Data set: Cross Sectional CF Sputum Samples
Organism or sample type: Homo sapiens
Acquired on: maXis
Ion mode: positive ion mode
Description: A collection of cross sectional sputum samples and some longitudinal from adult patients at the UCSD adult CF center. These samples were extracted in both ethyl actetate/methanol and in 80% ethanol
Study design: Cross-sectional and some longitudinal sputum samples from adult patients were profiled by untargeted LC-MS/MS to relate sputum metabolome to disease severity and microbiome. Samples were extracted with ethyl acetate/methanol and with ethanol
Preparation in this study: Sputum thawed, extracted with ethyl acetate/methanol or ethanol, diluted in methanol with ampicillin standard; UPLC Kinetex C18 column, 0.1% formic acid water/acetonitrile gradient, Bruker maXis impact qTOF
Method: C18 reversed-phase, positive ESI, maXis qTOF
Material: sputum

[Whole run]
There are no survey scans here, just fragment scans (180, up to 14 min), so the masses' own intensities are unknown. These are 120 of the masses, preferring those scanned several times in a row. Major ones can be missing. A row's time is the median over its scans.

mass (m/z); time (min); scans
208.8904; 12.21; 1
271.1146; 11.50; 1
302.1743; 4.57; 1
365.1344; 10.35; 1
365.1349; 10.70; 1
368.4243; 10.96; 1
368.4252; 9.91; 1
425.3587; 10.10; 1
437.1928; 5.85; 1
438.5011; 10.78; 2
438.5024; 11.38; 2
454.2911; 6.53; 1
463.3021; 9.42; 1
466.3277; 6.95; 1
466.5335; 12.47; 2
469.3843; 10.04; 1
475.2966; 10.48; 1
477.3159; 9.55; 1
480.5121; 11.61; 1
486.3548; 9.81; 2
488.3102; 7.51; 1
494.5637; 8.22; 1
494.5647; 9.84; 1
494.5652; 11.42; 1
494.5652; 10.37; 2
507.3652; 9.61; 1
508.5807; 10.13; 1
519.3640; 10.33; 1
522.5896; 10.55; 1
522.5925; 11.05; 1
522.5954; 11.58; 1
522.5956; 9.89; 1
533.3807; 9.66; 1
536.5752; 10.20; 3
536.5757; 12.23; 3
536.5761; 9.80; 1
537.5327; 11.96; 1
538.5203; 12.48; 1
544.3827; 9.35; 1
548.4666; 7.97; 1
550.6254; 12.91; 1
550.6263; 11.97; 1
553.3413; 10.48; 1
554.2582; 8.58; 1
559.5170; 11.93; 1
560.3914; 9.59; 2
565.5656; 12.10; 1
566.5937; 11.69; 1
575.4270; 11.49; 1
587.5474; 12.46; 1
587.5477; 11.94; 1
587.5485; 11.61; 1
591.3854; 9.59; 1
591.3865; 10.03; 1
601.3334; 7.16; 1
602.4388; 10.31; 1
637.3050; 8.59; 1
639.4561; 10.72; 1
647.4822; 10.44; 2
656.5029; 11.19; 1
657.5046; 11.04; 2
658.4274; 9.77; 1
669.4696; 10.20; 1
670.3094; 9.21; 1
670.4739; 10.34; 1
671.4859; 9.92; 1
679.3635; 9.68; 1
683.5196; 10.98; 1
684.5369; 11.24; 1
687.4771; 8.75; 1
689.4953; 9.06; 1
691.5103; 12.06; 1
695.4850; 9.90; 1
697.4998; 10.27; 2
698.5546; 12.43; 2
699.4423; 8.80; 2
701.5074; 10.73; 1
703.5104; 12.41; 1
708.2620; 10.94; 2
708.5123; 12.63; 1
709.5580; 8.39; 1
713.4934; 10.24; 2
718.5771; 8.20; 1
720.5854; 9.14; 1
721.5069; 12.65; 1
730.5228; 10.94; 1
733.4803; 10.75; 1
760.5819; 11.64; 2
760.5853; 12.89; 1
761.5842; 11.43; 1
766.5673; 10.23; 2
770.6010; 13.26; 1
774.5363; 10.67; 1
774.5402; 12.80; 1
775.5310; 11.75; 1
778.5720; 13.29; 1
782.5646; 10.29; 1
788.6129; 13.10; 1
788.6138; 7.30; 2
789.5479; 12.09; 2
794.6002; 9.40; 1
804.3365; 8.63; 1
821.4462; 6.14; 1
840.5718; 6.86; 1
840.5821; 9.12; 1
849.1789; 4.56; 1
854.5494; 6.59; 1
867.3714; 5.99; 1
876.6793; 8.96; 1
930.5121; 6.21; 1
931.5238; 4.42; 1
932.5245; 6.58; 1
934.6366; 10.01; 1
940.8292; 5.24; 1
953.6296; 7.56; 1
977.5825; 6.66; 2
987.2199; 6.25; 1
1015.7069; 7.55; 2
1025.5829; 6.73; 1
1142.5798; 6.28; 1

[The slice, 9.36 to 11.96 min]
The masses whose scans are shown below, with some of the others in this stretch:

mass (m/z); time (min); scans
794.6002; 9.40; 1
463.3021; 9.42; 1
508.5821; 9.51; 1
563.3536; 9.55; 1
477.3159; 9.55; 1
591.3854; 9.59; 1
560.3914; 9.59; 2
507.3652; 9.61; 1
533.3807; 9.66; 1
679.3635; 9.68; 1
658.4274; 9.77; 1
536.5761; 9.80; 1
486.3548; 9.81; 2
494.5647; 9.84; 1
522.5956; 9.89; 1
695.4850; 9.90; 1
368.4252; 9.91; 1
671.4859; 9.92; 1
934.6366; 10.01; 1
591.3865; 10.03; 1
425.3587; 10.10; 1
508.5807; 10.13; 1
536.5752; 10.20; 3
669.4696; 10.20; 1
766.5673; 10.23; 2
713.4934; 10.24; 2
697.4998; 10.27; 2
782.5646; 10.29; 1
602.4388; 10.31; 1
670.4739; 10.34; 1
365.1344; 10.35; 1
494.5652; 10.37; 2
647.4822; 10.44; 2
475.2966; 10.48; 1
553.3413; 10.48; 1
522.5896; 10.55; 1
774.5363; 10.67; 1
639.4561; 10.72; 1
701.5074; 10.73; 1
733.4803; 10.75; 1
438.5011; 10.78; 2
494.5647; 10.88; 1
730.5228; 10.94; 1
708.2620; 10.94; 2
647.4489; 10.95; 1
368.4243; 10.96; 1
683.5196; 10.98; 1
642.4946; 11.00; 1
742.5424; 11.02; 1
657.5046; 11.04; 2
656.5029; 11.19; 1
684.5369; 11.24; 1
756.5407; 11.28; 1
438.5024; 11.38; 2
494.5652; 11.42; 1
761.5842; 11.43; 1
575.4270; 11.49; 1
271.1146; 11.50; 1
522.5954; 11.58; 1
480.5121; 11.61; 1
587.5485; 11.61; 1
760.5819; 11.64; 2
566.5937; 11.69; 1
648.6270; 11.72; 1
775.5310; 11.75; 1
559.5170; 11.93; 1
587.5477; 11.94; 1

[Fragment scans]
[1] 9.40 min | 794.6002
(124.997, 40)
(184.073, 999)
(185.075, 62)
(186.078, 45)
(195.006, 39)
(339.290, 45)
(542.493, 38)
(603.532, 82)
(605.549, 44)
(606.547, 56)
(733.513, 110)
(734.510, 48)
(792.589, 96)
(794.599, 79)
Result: Level 3: PC O-38:5 | C46H84NO7P | [M+H]+.
Annotated peaks:
  794.599 C46H85NO7P+ precursor
  606.547 C38H72NO4+
  605.549 C39H73O4+
  603.532 C39H71O4+
  339.290 C21H39O3+
  184.073 C5H15NO4P+

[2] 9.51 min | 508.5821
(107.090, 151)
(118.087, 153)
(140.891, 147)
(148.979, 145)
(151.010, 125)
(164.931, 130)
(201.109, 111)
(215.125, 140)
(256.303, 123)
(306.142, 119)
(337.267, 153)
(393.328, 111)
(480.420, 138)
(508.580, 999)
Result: Best ion formula, uncertain: C35H74N+. Much of the strong signal is not assigned to this ion.

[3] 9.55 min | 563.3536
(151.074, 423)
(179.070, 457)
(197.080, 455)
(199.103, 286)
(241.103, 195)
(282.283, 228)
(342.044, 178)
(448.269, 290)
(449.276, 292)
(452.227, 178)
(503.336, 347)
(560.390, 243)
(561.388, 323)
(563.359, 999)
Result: Best ion formula, uncertain: C30H52NaO8+. A better scan would help confirm this.

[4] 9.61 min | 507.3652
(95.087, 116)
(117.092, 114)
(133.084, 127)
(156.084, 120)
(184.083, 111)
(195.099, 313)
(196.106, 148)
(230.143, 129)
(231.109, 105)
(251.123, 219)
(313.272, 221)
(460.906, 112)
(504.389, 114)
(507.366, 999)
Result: Best ion formula, uncertain: C28H52NaO6+. The call may need more than this one scan.

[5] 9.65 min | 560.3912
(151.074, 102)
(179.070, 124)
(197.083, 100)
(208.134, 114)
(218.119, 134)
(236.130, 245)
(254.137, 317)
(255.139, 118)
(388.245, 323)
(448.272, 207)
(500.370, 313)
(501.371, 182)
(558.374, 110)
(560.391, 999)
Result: Likely formula C31H55NO6 ([M+Na]+, ion C31H55NNaO6+). Estimated probability 0.79.
Annotated peaks:
  560.391 C31H55NNaO6+ precursor
  500.370 C29H51NNaO4+ (C2H4O2 lost)
  388.245 C21H35NNaO4+
  218.119 C13H16NO2+
  208.134 C12H18NO2+
  197.083 C13H11NO+•
  179.070 C10H11O3+
  151.074 C9H11O2+

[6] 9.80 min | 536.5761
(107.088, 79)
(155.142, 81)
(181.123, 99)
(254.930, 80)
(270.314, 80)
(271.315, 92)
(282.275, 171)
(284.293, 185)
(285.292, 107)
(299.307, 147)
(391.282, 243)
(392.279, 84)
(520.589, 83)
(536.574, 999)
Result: Best ion formula, uncertain: C36H74NO+. A better scan would help confirm this.

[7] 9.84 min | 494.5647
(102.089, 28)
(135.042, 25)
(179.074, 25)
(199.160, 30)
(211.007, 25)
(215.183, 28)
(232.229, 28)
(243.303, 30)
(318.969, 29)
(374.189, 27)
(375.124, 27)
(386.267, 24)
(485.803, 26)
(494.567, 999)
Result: Best ion formula, uncertain: C34H72N+.

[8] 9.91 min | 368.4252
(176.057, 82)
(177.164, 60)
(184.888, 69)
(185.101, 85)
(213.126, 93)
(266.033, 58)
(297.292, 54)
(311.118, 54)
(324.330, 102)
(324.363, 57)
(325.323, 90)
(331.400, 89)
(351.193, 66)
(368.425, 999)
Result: Best ion formula, uncertain: C25H54N+. A better scan would help confirm this.

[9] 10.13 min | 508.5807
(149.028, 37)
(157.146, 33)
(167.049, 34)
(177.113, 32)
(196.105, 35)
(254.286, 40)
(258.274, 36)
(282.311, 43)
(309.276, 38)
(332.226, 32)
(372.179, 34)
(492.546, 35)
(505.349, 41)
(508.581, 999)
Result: Best ion formula, uncertain: C35H74N+.

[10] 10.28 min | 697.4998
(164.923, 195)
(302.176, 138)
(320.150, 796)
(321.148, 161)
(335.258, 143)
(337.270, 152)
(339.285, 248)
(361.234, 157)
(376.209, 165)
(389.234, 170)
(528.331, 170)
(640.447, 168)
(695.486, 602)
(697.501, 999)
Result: Unknown.

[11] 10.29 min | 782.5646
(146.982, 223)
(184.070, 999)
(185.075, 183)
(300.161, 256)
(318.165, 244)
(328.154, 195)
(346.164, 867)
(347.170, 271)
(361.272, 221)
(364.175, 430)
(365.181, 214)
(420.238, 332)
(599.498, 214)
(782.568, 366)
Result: Best ion formula, uncertain: C44H81NO8P+.

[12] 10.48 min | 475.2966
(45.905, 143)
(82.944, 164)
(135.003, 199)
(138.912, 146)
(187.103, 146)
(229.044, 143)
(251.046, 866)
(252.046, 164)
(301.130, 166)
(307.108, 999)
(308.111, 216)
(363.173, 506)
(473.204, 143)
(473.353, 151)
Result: Best ion formula, uncertain: C28H44O4P+. Much of the strong signal is not assigned to this ion.

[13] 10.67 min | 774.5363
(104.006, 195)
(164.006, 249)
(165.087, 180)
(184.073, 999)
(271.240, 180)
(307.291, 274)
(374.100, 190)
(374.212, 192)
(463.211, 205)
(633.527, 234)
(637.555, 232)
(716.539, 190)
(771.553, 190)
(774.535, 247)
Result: Best ion formula, uncertain: C45H77NO7P+.
Annotated peaks:
  774.535 C45H77NO7P+ precursor
  716.539 C43H75NO5P+ (C2H2O2 lost)
  637.555 C43H73O3+
  633.527 C43H69O3+
  463.211 C24H34NO6P+•
  374.212 C25H28NO2+
  184.073 C5H15NO4P+

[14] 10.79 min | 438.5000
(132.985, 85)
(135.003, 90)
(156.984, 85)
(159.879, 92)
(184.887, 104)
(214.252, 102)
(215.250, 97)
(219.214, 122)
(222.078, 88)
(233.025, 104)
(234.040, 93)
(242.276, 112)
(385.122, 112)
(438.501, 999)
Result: Best ion formula, uncertain: C30H64N+. A better scan would help confirm this.

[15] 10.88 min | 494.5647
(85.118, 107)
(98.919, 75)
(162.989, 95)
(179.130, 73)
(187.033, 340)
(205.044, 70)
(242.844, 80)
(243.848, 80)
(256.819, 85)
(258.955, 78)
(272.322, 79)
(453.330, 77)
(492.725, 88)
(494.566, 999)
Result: Best ion formula, uncertain: C34H72N+. A better scan would help confirm this.

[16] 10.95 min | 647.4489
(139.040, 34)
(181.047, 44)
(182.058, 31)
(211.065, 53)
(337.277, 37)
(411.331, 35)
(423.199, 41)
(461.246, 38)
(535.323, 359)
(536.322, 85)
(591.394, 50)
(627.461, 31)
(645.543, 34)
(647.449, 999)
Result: Likely formula C36H64O8 ([M+Na]+, ion C36H64NaO8+). Another ion of the same compound would help confirm this. Estimated probability 0.72.
Annotated peaks:
  647.449 C36H64NaO8+ precursor
  535.323 C28H48NaO8+
  423.199 C20H32NaO8+
  181.047 C7H10NaO4+

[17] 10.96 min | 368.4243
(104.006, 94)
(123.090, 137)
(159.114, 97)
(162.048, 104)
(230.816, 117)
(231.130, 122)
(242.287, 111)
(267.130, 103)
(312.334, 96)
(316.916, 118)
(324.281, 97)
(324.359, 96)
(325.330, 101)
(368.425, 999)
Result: Best ion formula, uncertain: C25H54N+.

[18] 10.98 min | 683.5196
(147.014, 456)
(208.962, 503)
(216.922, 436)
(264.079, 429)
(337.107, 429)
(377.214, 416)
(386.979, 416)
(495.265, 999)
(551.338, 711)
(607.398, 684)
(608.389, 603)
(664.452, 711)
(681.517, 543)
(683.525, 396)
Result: Best ion formula, uncertain: C38H71N2O8+. Another ion of the same compound would help confirm this. Much of the strong signal is not assigned to this ion.

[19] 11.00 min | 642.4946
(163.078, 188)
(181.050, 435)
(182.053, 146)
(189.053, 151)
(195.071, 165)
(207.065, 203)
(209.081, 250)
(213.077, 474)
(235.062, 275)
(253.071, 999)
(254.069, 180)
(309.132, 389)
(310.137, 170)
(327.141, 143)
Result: Appears at about the same time as scan 16, and the two masses fit one molecule, C36H64O8, as [M+Na]+ there and [M+NH4]+ here. That would make the ion C36H68NO8+.
Annotated peaks:
  309.132 C16H21O6+
  253.071 C12H13O6+
  213.077 C10H13O5+
  209.081 C11H13O4+
  207.065 C11H11O4+
  181.050 C9H9O4+

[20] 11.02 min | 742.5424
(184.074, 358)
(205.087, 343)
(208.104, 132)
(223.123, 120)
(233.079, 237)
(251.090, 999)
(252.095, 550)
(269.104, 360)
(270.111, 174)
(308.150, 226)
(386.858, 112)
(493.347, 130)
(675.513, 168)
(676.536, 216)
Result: Best ion formula, uncertain: C41H77NO8P+.
Annotated peaks:
  493.347 C29H50O4P+
  308.150 C16H22NO5+
  269.104 C16H15NO3+•
  251.090 C13H15O5+
  233.079 C6H18O7P+
  205.087 C12H13O3+
  184.074 C5H15NO4P+

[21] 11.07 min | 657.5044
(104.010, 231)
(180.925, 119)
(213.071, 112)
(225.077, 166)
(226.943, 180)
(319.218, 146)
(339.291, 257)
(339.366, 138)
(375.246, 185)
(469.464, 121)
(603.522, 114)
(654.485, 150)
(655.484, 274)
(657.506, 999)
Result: Best ion formula, uncertain: C39H70NaO6+. The call may need more than this one scan.

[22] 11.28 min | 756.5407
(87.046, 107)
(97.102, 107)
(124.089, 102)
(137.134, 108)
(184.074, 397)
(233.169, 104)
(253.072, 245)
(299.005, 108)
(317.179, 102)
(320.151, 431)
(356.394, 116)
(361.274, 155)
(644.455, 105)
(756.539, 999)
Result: Small ions: 97.102 C7H13+.

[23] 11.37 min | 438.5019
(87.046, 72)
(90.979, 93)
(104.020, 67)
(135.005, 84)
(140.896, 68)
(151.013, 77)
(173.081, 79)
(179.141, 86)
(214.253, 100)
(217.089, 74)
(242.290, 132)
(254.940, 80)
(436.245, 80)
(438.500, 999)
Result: Best ion formula, uncertain: C30H64N+.

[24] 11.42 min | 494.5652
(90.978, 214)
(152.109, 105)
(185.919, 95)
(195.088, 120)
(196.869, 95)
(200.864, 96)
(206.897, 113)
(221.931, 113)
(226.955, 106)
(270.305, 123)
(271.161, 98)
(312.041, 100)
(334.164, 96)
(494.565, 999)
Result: Best ion formula, uncertain: C34H72N+.

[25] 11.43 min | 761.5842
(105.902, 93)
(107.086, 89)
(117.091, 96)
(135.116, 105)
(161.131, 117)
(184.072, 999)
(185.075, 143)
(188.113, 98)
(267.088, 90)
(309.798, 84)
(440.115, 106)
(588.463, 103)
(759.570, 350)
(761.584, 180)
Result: Best ion formula, uncertain: C41H82N2O8P+.
Annotated peaks:
  761.584 C41H82N2O8P+ precursor
  267.088 C12H16N2O3P+
  184.072 C5H15NO4P+
  135.116 C10H15+
  117.091 C6H13O2+
  107.086 C8H11+

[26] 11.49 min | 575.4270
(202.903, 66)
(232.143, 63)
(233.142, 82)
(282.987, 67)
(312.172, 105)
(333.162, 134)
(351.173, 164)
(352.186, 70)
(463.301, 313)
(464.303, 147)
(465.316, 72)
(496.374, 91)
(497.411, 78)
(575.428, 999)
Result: Best ion formula, uncertain: C33H60NaO6+. A better scan would help confirm this.

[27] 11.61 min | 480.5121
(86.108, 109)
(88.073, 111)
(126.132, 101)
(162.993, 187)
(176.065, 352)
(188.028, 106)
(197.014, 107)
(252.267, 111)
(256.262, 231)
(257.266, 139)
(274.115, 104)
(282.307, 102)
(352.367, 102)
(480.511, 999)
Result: Best ion formula, uncertain: C32H66NO+. A better scan would help confirm this.

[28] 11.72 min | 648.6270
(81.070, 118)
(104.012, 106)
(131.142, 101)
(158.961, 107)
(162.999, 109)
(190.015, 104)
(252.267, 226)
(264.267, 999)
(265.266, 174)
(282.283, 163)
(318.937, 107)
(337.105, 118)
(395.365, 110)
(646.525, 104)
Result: Likely formula C42H81NO3 ([M+H]+, ion C42H82NO3+). Estimated probability 0.74. Class: Sphingolipids.
Annotated peaks:
  264.267 C18H34N+
  252.267 C17H34N+
  81.070 C6H9+

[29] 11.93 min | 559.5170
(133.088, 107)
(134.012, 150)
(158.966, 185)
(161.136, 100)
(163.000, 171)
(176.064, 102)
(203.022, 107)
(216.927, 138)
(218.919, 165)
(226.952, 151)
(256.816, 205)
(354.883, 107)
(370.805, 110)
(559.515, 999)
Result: Best ion formula, uncertain: C34H68N2NaO2+. Another ion of the same compound would help confirm this.

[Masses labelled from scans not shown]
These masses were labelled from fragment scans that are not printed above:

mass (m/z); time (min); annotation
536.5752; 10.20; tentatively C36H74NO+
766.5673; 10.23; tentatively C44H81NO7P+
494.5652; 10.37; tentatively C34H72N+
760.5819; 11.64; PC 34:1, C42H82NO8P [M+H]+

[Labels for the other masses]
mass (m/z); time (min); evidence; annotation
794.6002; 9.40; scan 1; PC O-38:5, C46H84NO7P [M+H]+
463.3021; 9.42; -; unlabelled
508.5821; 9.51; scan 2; tentatively C35H74N+ (the spectrum may be mixed)
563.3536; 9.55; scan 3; tentatively C30H52NaO8+
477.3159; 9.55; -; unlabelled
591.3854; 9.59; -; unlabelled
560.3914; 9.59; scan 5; probably C31H55NO6 [M+Na]+
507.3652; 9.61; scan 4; tentatively C28H52NaO6+
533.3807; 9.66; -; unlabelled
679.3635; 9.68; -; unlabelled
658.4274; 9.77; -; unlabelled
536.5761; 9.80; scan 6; tentatively C36H74NO+
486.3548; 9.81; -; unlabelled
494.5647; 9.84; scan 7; tentatively C34H72N+
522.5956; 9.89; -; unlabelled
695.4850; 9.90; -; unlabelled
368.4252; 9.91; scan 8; tentatively C25H54N+
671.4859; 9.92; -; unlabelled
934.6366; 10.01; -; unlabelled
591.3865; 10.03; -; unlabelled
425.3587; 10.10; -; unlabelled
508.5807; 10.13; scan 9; tentatively C35H74N+
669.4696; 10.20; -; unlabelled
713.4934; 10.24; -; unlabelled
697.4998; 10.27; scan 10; unlabelled
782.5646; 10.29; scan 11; tentatively C44H81NO8P+
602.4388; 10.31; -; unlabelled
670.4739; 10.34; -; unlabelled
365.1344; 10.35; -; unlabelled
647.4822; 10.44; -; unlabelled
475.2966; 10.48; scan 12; tentatively C28H44O4P+ (the spectrum may be mixed)
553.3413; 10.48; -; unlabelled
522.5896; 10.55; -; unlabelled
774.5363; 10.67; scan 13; tentatively C45H77NO7P+
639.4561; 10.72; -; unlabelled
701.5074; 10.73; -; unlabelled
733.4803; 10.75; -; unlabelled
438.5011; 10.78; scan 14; tentatively C30H64N+
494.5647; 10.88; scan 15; tentatively C34H72N+
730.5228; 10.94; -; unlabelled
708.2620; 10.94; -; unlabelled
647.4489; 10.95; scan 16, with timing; probably [M+Na]+ of the molecule that gives 642.4946 (C36H64O8)
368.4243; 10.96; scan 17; tentatively C25H54N+
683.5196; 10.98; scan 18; tentatively C38H71N2O8+ (the spectrum may be mixed)
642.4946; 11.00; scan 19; probably C36H64O8 [M+NH4]+
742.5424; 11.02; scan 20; tentatively C41H77NO8P+
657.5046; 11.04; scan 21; tentatively C39H70NaO6+
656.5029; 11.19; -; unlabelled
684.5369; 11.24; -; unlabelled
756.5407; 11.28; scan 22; unlabelled
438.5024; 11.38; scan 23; tentatively C30H64N+
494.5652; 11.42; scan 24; tentatively C34H72N+
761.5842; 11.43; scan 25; tentatively C41H82N2O8P+
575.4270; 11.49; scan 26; tentatively C33H60NaO6+
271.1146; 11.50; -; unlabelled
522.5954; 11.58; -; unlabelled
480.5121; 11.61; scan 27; tentatively C32H66NO+
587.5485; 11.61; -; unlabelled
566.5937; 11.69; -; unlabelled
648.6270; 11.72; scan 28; probably C42H81NO3 [M+H]+
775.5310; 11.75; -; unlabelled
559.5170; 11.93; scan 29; tentatively C34H68N2NaO2+
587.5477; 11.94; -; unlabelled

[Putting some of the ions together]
- At 11.00 min, 2 masses probably come from one molecule, C36H64O8: 642.4946 [M+NH4]+ and 647.4489 [M+Na]+.